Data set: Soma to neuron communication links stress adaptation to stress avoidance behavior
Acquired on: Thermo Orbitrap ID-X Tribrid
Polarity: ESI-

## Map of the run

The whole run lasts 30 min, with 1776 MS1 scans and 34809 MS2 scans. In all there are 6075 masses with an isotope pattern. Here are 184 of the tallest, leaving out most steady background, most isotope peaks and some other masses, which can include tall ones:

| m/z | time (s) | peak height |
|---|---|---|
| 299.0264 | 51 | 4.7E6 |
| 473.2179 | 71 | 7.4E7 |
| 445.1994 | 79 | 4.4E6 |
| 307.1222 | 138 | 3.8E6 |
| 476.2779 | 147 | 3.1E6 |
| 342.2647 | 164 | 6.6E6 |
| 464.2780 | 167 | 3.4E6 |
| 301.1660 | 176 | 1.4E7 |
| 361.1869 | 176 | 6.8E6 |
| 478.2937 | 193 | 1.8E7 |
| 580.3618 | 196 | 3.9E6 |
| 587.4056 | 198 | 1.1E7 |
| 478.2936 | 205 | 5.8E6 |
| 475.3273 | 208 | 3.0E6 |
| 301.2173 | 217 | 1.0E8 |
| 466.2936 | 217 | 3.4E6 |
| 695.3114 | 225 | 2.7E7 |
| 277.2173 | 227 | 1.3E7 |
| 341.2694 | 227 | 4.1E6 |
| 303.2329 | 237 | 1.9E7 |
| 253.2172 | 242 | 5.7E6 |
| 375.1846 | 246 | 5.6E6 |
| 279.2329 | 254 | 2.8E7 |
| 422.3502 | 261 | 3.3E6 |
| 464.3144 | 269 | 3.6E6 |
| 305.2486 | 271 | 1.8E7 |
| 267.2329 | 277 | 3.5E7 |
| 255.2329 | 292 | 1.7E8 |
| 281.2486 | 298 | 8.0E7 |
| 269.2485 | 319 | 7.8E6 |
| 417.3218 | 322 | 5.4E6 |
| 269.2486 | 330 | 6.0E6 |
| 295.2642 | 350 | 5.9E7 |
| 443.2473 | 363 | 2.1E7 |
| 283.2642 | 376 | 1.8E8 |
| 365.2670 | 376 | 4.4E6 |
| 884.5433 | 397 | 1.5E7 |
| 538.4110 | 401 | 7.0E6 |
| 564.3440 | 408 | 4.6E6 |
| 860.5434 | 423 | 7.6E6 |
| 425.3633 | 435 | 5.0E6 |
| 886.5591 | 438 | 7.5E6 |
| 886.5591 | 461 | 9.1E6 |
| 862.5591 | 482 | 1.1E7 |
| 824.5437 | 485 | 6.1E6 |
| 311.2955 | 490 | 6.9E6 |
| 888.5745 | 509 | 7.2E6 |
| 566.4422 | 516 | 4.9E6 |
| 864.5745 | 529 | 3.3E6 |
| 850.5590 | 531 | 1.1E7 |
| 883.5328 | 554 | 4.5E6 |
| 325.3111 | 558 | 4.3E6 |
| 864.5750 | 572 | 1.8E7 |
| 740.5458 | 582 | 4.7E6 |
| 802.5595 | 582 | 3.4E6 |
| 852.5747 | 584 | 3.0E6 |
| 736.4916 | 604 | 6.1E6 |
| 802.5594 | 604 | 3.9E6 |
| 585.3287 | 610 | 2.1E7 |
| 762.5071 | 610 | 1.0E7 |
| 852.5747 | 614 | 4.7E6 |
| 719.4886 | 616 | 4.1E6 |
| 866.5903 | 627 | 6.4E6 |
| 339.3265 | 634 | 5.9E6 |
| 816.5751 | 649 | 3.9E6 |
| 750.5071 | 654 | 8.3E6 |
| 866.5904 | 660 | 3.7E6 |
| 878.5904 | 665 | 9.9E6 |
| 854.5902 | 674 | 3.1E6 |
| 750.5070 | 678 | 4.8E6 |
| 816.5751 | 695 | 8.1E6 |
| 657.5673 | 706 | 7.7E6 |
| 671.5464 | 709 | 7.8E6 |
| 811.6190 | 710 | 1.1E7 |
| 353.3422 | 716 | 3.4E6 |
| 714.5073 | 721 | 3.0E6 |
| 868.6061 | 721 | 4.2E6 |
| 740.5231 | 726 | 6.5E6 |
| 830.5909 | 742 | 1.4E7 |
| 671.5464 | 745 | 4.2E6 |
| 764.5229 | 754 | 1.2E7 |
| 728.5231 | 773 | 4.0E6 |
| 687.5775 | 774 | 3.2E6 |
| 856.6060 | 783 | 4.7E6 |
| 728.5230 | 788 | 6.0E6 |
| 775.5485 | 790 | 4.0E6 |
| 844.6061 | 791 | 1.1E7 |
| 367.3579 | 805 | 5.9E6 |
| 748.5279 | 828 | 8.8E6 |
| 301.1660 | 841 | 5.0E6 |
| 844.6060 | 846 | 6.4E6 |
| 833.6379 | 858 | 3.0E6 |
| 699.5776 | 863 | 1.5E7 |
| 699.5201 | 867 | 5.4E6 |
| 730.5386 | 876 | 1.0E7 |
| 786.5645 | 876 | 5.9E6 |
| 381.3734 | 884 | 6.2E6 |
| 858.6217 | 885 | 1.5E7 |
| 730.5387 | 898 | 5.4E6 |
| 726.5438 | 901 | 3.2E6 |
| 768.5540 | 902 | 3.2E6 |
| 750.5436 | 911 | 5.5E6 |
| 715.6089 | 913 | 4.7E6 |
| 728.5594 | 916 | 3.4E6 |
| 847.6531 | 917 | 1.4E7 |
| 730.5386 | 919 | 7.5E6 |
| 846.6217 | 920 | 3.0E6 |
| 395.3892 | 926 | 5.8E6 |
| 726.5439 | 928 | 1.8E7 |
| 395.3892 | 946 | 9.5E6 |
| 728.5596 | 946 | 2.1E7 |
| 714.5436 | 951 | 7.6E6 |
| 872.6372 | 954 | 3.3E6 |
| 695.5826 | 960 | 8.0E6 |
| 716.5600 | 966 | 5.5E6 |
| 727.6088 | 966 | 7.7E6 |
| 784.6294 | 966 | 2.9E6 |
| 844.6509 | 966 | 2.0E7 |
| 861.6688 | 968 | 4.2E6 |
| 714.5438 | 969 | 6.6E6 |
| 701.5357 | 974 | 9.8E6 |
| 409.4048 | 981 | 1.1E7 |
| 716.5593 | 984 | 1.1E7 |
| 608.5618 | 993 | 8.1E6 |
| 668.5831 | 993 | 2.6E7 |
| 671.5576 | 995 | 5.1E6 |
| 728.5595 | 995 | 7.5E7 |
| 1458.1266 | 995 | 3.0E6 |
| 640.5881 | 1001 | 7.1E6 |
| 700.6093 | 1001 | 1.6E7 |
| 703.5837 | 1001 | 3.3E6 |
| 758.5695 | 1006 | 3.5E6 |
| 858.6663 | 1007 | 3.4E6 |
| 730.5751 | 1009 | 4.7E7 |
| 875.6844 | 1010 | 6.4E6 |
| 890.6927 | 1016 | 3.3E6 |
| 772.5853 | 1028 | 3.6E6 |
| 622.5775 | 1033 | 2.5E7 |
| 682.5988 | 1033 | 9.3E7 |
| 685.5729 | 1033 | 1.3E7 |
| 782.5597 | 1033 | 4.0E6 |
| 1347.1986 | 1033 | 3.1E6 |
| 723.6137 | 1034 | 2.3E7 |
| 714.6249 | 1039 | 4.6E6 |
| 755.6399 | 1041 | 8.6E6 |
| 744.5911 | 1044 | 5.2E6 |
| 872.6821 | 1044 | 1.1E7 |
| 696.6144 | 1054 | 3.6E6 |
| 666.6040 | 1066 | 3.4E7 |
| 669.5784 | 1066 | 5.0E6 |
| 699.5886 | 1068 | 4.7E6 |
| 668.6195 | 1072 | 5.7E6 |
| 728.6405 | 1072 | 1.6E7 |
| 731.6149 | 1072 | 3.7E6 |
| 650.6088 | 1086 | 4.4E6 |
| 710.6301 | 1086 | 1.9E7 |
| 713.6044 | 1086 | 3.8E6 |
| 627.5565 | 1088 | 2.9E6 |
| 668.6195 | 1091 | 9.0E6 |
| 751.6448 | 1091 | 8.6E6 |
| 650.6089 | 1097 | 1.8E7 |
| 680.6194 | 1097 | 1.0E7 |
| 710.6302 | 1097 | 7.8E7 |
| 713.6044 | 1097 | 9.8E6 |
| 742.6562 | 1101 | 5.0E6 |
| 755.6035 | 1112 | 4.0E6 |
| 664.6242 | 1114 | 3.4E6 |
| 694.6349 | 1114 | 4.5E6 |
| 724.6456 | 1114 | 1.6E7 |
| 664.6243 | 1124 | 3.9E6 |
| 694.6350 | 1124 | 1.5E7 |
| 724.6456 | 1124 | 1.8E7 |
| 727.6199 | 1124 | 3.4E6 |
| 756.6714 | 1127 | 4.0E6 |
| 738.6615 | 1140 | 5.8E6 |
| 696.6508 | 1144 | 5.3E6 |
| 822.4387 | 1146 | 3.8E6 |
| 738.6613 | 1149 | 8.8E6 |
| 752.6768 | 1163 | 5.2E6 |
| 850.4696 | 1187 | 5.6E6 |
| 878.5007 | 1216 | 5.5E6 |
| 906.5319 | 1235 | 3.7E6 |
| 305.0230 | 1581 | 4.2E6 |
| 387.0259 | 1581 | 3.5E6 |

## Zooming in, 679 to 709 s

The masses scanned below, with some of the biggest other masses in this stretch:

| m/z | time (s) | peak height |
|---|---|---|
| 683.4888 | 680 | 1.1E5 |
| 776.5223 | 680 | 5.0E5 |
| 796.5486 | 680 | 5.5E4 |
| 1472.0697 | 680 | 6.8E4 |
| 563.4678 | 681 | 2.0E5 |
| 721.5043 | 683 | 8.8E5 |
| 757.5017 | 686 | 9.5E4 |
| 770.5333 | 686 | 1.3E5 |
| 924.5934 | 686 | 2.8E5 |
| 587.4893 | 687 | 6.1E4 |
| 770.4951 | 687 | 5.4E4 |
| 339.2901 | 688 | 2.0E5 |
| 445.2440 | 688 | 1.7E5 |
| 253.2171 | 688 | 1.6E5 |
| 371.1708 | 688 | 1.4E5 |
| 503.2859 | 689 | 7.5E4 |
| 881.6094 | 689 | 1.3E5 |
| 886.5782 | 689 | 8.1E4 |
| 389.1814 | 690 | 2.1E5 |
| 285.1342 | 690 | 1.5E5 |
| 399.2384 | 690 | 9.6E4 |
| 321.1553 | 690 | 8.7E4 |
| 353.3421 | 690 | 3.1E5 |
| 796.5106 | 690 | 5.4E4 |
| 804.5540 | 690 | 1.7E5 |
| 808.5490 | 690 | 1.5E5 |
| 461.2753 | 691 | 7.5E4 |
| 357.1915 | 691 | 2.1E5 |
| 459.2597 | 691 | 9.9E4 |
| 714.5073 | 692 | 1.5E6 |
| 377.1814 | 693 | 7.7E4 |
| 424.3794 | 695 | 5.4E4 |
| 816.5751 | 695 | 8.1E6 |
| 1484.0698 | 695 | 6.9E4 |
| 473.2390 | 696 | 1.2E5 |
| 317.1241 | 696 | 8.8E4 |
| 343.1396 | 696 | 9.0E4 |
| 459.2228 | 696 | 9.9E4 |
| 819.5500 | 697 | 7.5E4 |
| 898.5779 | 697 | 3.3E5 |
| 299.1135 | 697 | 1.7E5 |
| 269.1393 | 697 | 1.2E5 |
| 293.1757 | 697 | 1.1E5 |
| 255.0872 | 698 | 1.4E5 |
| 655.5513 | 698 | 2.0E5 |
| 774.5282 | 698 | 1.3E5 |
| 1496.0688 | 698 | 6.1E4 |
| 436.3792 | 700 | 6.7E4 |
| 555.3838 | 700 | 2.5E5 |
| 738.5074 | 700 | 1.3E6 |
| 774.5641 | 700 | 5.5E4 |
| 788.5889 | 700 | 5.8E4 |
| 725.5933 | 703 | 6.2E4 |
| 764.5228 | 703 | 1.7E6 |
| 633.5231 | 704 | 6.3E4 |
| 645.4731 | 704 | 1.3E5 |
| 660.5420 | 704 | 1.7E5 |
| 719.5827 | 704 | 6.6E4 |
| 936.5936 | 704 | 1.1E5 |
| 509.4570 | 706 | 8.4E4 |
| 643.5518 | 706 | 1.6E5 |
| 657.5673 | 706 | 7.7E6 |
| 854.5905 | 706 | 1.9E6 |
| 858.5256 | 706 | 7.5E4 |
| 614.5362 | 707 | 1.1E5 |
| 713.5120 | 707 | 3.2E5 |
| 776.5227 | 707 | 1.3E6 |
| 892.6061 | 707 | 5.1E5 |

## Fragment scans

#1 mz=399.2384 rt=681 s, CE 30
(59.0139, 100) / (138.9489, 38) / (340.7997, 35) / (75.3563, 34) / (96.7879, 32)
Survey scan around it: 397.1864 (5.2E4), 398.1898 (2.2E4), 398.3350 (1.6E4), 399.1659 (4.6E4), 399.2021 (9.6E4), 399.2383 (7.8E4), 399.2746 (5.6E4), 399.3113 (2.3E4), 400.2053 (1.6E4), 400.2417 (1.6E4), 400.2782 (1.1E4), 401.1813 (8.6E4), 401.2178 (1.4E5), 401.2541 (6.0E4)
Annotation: Ion formula C21H35O7-; adduct and structure open. Some main peaks are unassigned, so the spectrum may be mixed. The spectrum may be mixed.

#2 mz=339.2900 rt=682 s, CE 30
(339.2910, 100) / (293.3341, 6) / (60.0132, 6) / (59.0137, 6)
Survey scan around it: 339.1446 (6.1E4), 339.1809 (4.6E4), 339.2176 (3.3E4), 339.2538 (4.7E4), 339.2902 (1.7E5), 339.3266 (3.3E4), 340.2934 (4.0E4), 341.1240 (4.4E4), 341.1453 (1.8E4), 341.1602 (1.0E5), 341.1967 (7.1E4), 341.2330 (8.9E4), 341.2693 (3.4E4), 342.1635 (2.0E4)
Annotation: Ion formula C21H39O3-; adduct and structure open. This scan alone may not settle the call. The spectrum may be mixed.

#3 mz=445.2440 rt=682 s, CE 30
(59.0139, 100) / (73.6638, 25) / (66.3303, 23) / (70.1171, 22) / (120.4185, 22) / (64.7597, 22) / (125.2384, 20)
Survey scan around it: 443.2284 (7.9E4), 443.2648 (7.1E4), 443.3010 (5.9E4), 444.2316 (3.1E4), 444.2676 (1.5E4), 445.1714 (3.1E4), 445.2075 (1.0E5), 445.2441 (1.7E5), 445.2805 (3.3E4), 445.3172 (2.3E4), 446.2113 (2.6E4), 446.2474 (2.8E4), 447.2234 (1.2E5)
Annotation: Ion formula probably C22H37O9-. This scan alone may not settle the call. Some main peaks are unassigned, so the spectrum may be mixed. The spectrum may be mixed.

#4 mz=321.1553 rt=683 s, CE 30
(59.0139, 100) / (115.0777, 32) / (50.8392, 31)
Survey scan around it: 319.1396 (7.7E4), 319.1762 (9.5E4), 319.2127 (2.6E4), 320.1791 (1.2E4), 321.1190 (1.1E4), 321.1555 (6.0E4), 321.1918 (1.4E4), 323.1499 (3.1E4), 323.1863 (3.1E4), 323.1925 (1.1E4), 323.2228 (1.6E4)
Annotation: Ion formula C14H25O8-; adduct and structure open. This scan alone may not settle the call.
Peaks:
59.0139 C2H3O2-

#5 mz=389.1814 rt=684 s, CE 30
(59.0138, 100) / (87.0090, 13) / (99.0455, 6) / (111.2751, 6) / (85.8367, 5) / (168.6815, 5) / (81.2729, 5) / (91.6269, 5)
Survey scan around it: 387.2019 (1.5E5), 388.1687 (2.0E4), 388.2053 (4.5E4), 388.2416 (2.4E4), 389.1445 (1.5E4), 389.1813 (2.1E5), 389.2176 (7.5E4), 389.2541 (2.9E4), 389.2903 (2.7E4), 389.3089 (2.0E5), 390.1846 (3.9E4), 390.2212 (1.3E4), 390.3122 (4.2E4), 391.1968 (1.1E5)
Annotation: Ion formula C18H29O9-; adduct and structure open. The spectrum may be mixed.
Peaks:
59.0138 C2H3O2-
87.0090 C3H3O3-
99.0455 C5H7O2-

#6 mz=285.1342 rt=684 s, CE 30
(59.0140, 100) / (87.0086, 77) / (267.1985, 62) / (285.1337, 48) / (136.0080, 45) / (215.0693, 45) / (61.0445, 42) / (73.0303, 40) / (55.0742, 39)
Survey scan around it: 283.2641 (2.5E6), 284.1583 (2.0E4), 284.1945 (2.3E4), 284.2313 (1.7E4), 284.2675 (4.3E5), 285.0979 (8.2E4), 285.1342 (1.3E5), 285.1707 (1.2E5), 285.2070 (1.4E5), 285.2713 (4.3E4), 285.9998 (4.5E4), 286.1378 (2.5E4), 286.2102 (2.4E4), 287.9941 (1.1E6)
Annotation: Ion formula probably C14H21O6-. This scan alone may not settle the call. The spectrum may be mixed.

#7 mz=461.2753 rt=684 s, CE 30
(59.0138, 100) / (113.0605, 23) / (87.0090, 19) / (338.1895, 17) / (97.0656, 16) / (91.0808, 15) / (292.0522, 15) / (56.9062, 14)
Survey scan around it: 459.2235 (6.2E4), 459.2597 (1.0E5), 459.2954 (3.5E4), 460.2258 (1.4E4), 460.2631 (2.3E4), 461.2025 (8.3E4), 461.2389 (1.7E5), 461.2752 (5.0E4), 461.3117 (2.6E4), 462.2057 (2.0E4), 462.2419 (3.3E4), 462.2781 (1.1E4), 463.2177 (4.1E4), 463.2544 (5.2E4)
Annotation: Ion formula probably C23H41O9-. Another ion of the same compound would help confirm this. The spectrum may be mixed.
Peaks:
59.0138 C2H3O2-
87.0090 C3H3O3-
97.0656 C6H9O-
113.0605 C6H9O2-

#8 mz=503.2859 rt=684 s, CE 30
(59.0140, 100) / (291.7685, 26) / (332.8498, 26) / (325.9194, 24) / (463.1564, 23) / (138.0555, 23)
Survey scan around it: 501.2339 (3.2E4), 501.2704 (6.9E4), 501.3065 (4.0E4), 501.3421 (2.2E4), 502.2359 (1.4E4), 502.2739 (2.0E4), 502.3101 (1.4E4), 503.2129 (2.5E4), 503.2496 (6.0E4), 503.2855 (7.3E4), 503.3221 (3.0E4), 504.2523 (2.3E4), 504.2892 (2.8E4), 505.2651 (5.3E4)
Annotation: Ion formula probably C25H43O10-. Another ion of the same compound would help confirm this. Some main peaks are unassigned, so the spectrum may be mixed. The spectrum may be mixed.

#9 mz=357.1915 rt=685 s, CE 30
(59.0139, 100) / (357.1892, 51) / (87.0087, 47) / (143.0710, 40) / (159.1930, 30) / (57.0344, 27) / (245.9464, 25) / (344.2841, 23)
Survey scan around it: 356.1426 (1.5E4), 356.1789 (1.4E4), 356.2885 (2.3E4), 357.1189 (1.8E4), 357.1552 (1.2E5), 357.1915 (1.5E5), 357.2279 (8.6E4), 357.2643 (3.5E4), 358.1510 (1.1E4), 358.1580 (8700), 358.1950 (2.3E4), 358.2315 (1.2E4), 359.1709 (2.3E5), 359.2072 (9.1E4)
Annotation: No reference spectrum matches. Candidate ion formulas, none certain: C18H29O7- 0.84. Under C18H29O7-: fragments: 143.0710 C7H11O3-, 87.0087 C3H3O3-, 59.0139 C2H3O2-, 57.0344 C3H5O-. The spectrum may be mixed.

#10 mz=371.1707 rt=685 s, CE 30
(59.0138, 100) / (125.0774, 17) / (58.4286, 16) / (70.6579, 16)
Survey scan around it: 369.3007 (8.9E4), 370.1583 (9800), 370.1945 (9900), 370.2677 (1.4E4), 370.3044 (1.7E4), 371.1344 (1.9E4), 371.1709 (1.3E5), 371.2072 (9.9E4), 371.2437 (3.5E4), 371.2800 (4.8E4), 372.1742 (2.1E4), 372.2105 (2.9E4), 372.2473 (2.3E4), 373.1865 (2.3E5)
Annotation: Ion formula C18H27O8-; adduct and structure open. This scan alone may not settle the call. The spectrum may be mixed.
Peaks:
59.0138 C2H3O2-

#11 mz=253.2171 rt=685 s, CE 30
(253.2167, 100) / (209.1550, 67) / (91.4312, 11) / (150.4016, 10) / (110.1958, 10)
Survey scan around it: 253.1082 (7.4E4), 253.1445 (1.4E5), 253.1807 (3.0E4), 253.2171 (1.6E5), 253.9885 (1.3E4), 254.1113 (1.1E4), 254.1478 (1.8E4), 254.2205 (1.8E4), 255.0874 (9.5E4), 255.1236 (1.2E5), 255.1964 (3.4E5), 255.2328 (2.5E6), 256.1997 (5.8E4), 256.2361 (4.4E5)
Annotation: C16H29O2-; most likely C16H30O2 as [M-H]-. No structure assigned. This scan alone may not settle the call. The spectrum may be mixed.
Peaks:
209.1550 C13H21O2- (loss of C3H8)
253.2167 C16H29O2- precursor

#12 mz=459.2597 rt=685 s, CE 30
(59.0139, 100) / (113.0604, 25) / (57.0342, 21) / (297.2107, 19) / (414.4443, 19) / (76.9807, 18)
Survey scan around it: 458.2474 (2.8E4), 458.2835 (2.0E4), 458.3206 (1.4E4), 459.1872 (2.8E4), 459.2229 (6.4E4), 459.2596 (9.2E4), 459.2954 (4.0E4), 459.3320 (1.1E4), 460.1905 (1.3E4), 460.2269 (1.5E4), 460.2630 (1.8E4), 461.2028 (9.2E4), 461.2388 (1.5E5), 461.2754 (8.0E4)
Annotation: Ion formula probably C23H39O9-. The spectrum may be mixed.
Peaks:
57.0342 C3H5O-
59.0139 C2H3O2-
113.0604 C6H9O2-

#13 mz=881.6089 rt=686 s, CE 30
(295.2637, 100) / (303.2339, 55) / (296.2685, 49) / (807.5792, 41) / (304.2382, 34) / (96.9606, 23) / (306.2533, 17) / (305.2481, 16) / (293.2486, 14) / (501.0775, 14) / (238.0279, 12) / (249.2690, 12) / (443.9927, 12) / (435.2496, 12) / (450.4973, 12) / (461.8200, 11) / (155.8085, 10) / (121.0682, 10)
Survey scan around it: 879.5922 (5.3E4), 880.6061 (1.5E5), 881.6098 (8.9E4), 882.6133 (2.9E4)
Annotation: Ion formula probably C49H87NO10P-. The selected precursor is its M+1 isotope peak.

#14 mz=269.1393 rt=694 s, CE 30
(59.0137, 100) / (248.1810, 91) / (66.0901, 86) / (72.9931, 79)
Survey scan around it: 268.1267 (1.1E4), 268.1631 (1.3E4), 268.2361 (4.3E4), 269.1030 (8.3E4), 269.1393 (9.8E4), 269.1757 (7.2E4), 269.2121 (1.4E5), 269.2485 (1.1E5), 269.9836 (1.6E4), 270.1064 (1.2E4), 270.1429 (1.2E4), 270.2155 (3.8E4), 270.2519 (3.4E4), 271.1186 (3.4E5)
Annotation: Ion formula C14H21O5-; adduct and structure open.
Peaks:
59.0137 C2H3O2-
72.9931 C2HO3- (loss of C12H20O2)

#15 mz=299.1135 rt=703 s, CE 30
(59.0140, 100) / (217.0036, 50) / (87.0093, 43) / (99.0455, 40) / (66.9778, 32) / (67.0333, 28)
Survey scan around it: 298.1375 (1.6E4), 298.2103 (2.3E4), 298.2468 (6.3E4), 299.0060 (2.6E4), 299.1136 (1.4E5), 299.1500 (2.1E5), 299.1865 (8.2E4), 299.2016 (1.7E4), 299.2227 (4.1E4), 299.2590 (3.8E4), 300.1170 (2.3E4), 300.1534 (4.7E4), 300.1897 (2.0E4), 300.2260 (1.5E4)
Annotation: Ion formula probably C14H19O7-. The spectrum may be mixed.
Peaks:
59.0140 C2H3O2-
87.0093 C3H3O3-
99.0455 C5H7O2-

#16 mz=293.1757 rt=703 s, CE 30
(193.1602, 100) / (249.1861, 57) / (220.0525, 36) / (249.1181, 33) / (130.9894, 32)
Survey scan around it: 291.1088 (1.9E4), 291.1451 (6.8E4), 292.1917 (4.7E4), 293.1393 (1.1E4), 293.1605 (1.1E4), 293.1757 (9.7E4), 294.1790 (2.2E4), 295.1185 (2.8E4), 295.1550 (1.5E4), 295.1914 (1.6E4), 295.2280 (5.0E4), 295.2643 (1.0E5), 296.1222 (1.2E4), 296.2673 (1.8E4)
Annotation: C17H25O4-; most likely C17H26O4 as [M-H]-. No structure assigned.
Peaks:
193.1602 C13H21O- (loss of C4H4O3)
249.1861 C16H25O2- (loss of CO2)

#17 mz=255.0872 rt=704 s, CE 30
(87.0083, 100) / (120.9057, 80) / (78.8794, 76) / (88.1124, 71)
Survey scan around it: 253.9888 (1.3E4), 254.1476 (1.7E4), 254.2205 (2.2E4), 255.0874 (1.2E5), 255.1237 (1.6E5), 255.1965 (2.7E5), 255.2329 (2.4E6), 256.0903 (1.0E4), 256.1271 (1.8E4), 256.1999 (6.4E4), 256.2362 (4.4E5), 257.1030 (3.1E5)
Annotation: Ion formula probably C12H15O6-. The spectrum may be mixed.

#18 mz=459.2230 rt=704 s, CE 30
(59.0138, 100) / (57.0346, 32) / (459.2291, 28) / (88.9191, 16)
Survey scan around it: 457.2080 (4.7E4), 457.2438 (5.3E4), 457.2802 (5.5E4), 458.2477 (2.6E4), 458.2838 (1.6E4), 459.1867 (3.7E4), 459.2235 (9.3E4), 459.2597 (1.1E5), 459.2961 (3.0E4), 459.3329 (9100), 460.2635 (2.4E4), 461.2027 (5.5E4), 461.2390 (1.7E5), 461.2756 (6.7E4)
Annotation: Ion formula probably C22H35O10-. Another ion of the same compound would help confirm this. The spectrum may be mixed.
Peaks:
57.0346 C3H5O-
59.0138 C2H3O2-

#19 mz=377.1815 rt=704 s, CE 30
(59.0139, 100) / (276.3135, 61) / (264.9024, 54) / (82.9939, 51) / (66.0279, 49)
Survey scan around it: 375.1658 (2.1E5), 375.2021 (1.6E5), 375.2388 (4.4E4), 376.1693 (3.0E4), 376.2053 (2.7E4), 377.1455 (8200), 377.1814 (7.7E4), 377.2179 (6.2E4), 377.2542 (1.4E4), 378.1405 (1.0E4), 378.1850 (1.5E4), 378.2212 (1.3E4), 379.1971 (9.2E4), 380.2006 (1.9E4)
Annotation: Ion formula probably C17H29O9-. This scan alone may not settle the call. Some main peaks are unassigned, so the spectrum may be mixed. The spectrum may be mixed.

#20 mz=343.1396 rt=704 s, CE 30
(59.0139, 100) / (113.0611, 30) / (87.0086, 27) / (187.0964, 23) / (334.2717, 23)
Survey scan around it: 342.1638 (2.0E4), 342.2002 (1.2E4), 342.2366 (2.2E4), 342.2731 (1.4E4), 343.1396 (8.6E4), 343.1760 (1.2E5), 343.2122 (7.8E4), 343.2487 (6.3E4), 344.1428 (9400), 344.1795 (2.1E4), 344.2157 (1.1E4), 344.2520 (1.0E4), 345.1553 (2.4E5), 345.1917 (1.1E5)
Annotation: Ion formula C16H23O8-; adduct and structure open. This scan alone may not settle the call. The spectrum may be mixed.
Peaks:
59.0139 C2H3O2-
87.0086 C3H3O3-
113.0611 C6H9O2-

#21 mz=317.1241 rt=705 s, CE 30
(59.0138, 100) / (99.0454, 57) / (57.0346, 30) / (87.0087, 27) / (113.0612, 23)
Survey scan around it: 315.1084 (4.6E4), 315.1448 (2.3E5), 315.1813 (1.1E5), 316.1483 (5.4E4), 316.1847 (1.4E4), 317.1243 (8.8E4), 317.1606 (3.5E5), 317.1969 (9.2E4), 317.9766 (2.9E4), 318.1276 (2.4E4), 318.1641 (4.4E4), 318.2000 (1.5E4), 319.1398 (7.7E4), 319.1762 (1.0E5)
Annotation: Ion formula probably C14H21O8-. The spectrum may be mixed.
Peaks:
57.0346 C3H5O-
59.0138 C2H3O2-
87.0087 C3H3O3-
99.0454 C5H7O2-
113.0612 C6H9O2-

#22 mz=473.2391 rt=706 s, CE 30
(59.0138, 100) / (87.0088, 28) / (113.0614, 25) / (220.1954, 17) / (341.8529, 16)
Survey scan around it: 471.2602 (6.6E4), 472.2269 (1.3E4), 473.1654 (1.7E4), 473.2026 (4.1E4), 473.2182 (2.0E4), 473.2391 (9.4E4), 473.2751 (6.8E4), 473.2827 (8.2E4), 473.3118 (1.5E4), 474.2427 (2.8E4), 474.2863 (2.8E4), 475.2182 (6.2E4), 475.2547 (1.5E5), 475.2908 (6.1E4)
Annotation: Ion formula probably C23H37O10-. This scan alone may not settle the call. The spectrum may be mixed.
Peaks:
59.0138 C2H3O2-
87.0088 C3H3O3-
113.0614 C6H9O2-

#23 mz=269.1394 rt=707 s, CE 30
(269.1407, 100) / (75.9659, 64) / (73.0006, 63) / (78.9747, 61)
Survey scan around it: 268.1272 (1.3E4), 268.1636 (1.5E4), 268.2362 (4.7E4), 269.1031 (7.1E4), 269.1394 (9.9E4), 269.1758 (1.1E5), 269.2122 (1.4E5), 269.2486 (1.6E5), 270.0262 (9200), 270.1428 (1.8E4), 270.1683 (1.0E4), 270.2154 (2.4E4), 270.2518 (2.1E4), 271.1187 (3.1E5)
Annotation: Ion formula probably C14H21O5-. This scan alone may not settle the call. The spectrum may be mixed.

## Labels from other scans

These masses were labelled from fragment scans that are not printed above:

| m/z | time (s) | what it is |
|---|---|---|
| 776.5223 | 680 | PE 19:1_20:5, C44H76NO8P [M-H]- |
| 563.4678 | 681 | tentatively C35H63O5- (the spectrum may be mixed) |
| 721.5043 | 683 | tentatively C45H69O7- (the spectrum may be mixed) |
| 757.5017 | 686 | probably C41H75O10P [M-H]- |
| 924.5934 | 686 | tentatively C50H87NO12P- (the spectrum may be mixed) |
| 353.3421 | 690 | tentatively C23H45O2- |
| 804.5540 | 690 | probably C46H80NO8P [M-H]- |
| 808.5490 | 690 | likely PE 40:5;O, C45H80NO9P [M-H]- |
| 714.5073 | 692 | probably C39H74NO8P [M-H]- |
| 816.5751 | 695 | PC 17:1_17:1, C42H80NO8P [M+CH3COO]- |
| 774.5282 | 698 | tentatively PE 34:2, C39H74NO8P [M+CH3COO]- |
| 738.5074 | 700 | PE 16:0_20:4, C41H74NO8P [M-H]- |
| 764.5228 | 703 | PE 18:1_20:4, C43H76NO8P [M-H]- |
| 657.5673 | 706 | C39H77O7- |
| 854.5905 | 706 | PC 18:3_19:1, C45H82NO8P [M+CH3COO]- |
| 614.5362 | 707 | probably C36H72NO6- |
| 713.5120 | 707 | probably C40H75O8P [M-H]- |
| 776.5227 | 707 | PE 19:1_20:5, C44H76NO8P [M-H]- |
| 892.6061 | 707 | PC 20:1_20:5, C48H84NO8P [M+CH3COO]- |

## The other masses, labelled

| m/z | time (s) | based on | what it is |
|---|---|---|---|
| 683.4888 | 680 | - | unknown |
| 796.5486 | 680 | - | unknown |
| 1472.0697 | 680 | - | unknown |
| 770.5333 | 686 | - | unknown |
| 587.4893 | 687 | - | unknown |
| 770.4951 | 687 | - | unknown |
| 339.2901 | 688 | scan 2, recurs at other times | probably C21H39O3- (the spectrum may be mixed) (perhaps background, or a peak's tail) |
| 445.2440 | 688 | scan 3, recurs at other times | tentatively C22H37O9- (the spectrum may be mixed) (perhaps background, or a peak's tail) |
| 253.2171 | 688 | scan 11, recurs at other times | probably C16H30O2 [M-H]- (the spectrum may be mixed) (perhaps background, or a peak's tail) |
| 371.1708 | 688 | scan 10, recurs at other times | probably C18H27O8- (the spectrum may be mixed) (perhaps background, or a peak's tail) |
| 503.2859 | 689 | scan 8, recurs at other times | tentatively C25H43O10- (the spectrum may be mixed) (perhaps background, or a peak's tail) |
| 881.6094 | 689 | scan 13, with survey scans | probably an isotope peak of 880.6060 |
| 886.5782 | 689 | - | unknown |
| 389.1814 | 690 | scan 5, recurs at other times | C18H29O9- (the spectrum may be mixed) (perhaps background, or a peak's tail) |
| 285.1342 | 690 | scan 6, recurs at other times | tentatively C14H21O6- (the spectrum may be mixed) (perhaps background, or a peak's tail) |
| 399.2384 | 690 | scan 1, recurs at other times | probably C21H35O7- (the spectrum may be mixed) (perhaps background, or a peak's tail) |
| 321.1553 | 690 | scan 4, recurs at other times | probably C14H25O8- (perhaps background, or a peak's tail) |
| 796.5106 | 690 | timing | probably [M-H+CH3COONa]- of the molecule that gives 714.5073 (C39H74NO8P) |
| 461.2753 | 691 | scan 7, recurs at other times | tentatively C23H41O9- (the spectrum may be mixed) (perhaps background, or a peak's tail) |
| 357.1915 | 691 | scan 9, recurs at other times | unknown (perhaps background, or a peak's tail) |
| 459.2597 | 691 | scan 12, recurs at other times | tentatively C23H39O9- (the spectrum may be mixed) (perhaps background, or a peak's tail) |
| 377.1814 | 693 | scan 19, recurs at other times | tentatively C17H29O9- (the spectrum may be mixed) (perhaps background, or a peak's tail) |
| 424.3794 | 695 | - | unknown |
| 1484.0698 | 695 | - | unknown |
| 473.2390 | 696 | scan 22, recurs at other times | tentatively C23H37O10- (the spectrum may be mixed) (perhaps background, or a peak's tail) |
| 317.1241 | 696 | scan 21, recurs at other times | tentatively C14H21O8- (the spectrum may be mixed) (perhaps background, or a peak's tail) |
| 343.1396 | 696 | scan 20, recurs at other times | probably C16H23O8- (the spectrum may be mixed) (perhaps background, or a peak's tail) |
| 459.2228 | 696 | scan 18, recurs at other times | tentatively C22H35O10- (the spectrum may be mixed) (perhaps background, or a peak's tail) |
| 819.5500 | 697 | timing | probably [M+NO3]- of the molecule that gives 816.5751 (PC 17:1_17:1) |
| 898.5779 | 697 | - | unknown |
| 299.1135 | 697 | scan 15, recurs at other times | tentatively C14H19O7- (the spectrum may be mixed) (perhaps background, or a peak's tail) |
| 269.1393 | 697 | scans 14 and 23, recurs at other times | C14H21O5- (perhaps background, or a peak's tail) |
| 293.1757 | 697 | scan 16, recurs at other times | probably C17H26O4 [M-H]- (perhaps background, or a peak's tail) |
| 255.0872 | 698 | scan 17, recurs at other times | tentatively C12H15O6- (the spectrum may be mixed) (perhaps background, or a peak's tail) |
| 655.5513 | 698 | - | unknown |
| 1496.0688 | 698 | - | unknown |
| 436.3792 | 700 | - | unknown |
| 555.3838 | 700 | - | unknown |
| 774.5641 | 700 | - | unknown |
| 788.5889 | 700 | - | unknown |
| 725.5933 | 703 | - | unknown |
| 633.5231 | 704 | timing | probably [M+Cl]- of the molecule that gives 657.5673 (C37H74O5) |
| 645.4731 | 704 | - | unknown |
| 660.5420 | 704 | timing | probably [M+NO3]- of the molecule that gives 657.5673 (C37H74O5) |
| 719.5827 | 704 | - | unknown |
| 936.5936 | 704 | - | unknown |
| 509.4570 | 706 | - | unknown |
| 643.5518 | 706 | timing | probably [M+HCOO]- of the molecule that gives 657.5673 (C37H74O5) |
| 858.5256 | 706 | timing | probably [M-H+CH3COONa]- of the molecule that gives 776.5227 (PE 19:1_20:5) |

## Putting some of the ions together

- At 692 s, 2 masses probably come from one molecule, C39H74NO8P: 714.5073 [M-H]- and 796.5106 [M-H+CH3COONa]-.
- At 695 s, 2 masses probably come from one molecule, PC 17:1_17:1 (C42H80NO8P): 816.5751 [M+CH3COO]- and 819.5500 [M+NO3]-.
- At 706 s, 4 masses probably come from one molecule, C37H74O5: 657.5673 [M+CH3COO]-, 643.5518 [M+HCOO]-, 633.5231 [M+Cl]- and 660.5420 [M+NO3]-.
- At 707 s, 2 masses probably come from one molecule, PE 19:1_20:5 (C44H76NO8P): 776.5227 [M-H]- and 858.5256 [M-H+CH3COONa]-.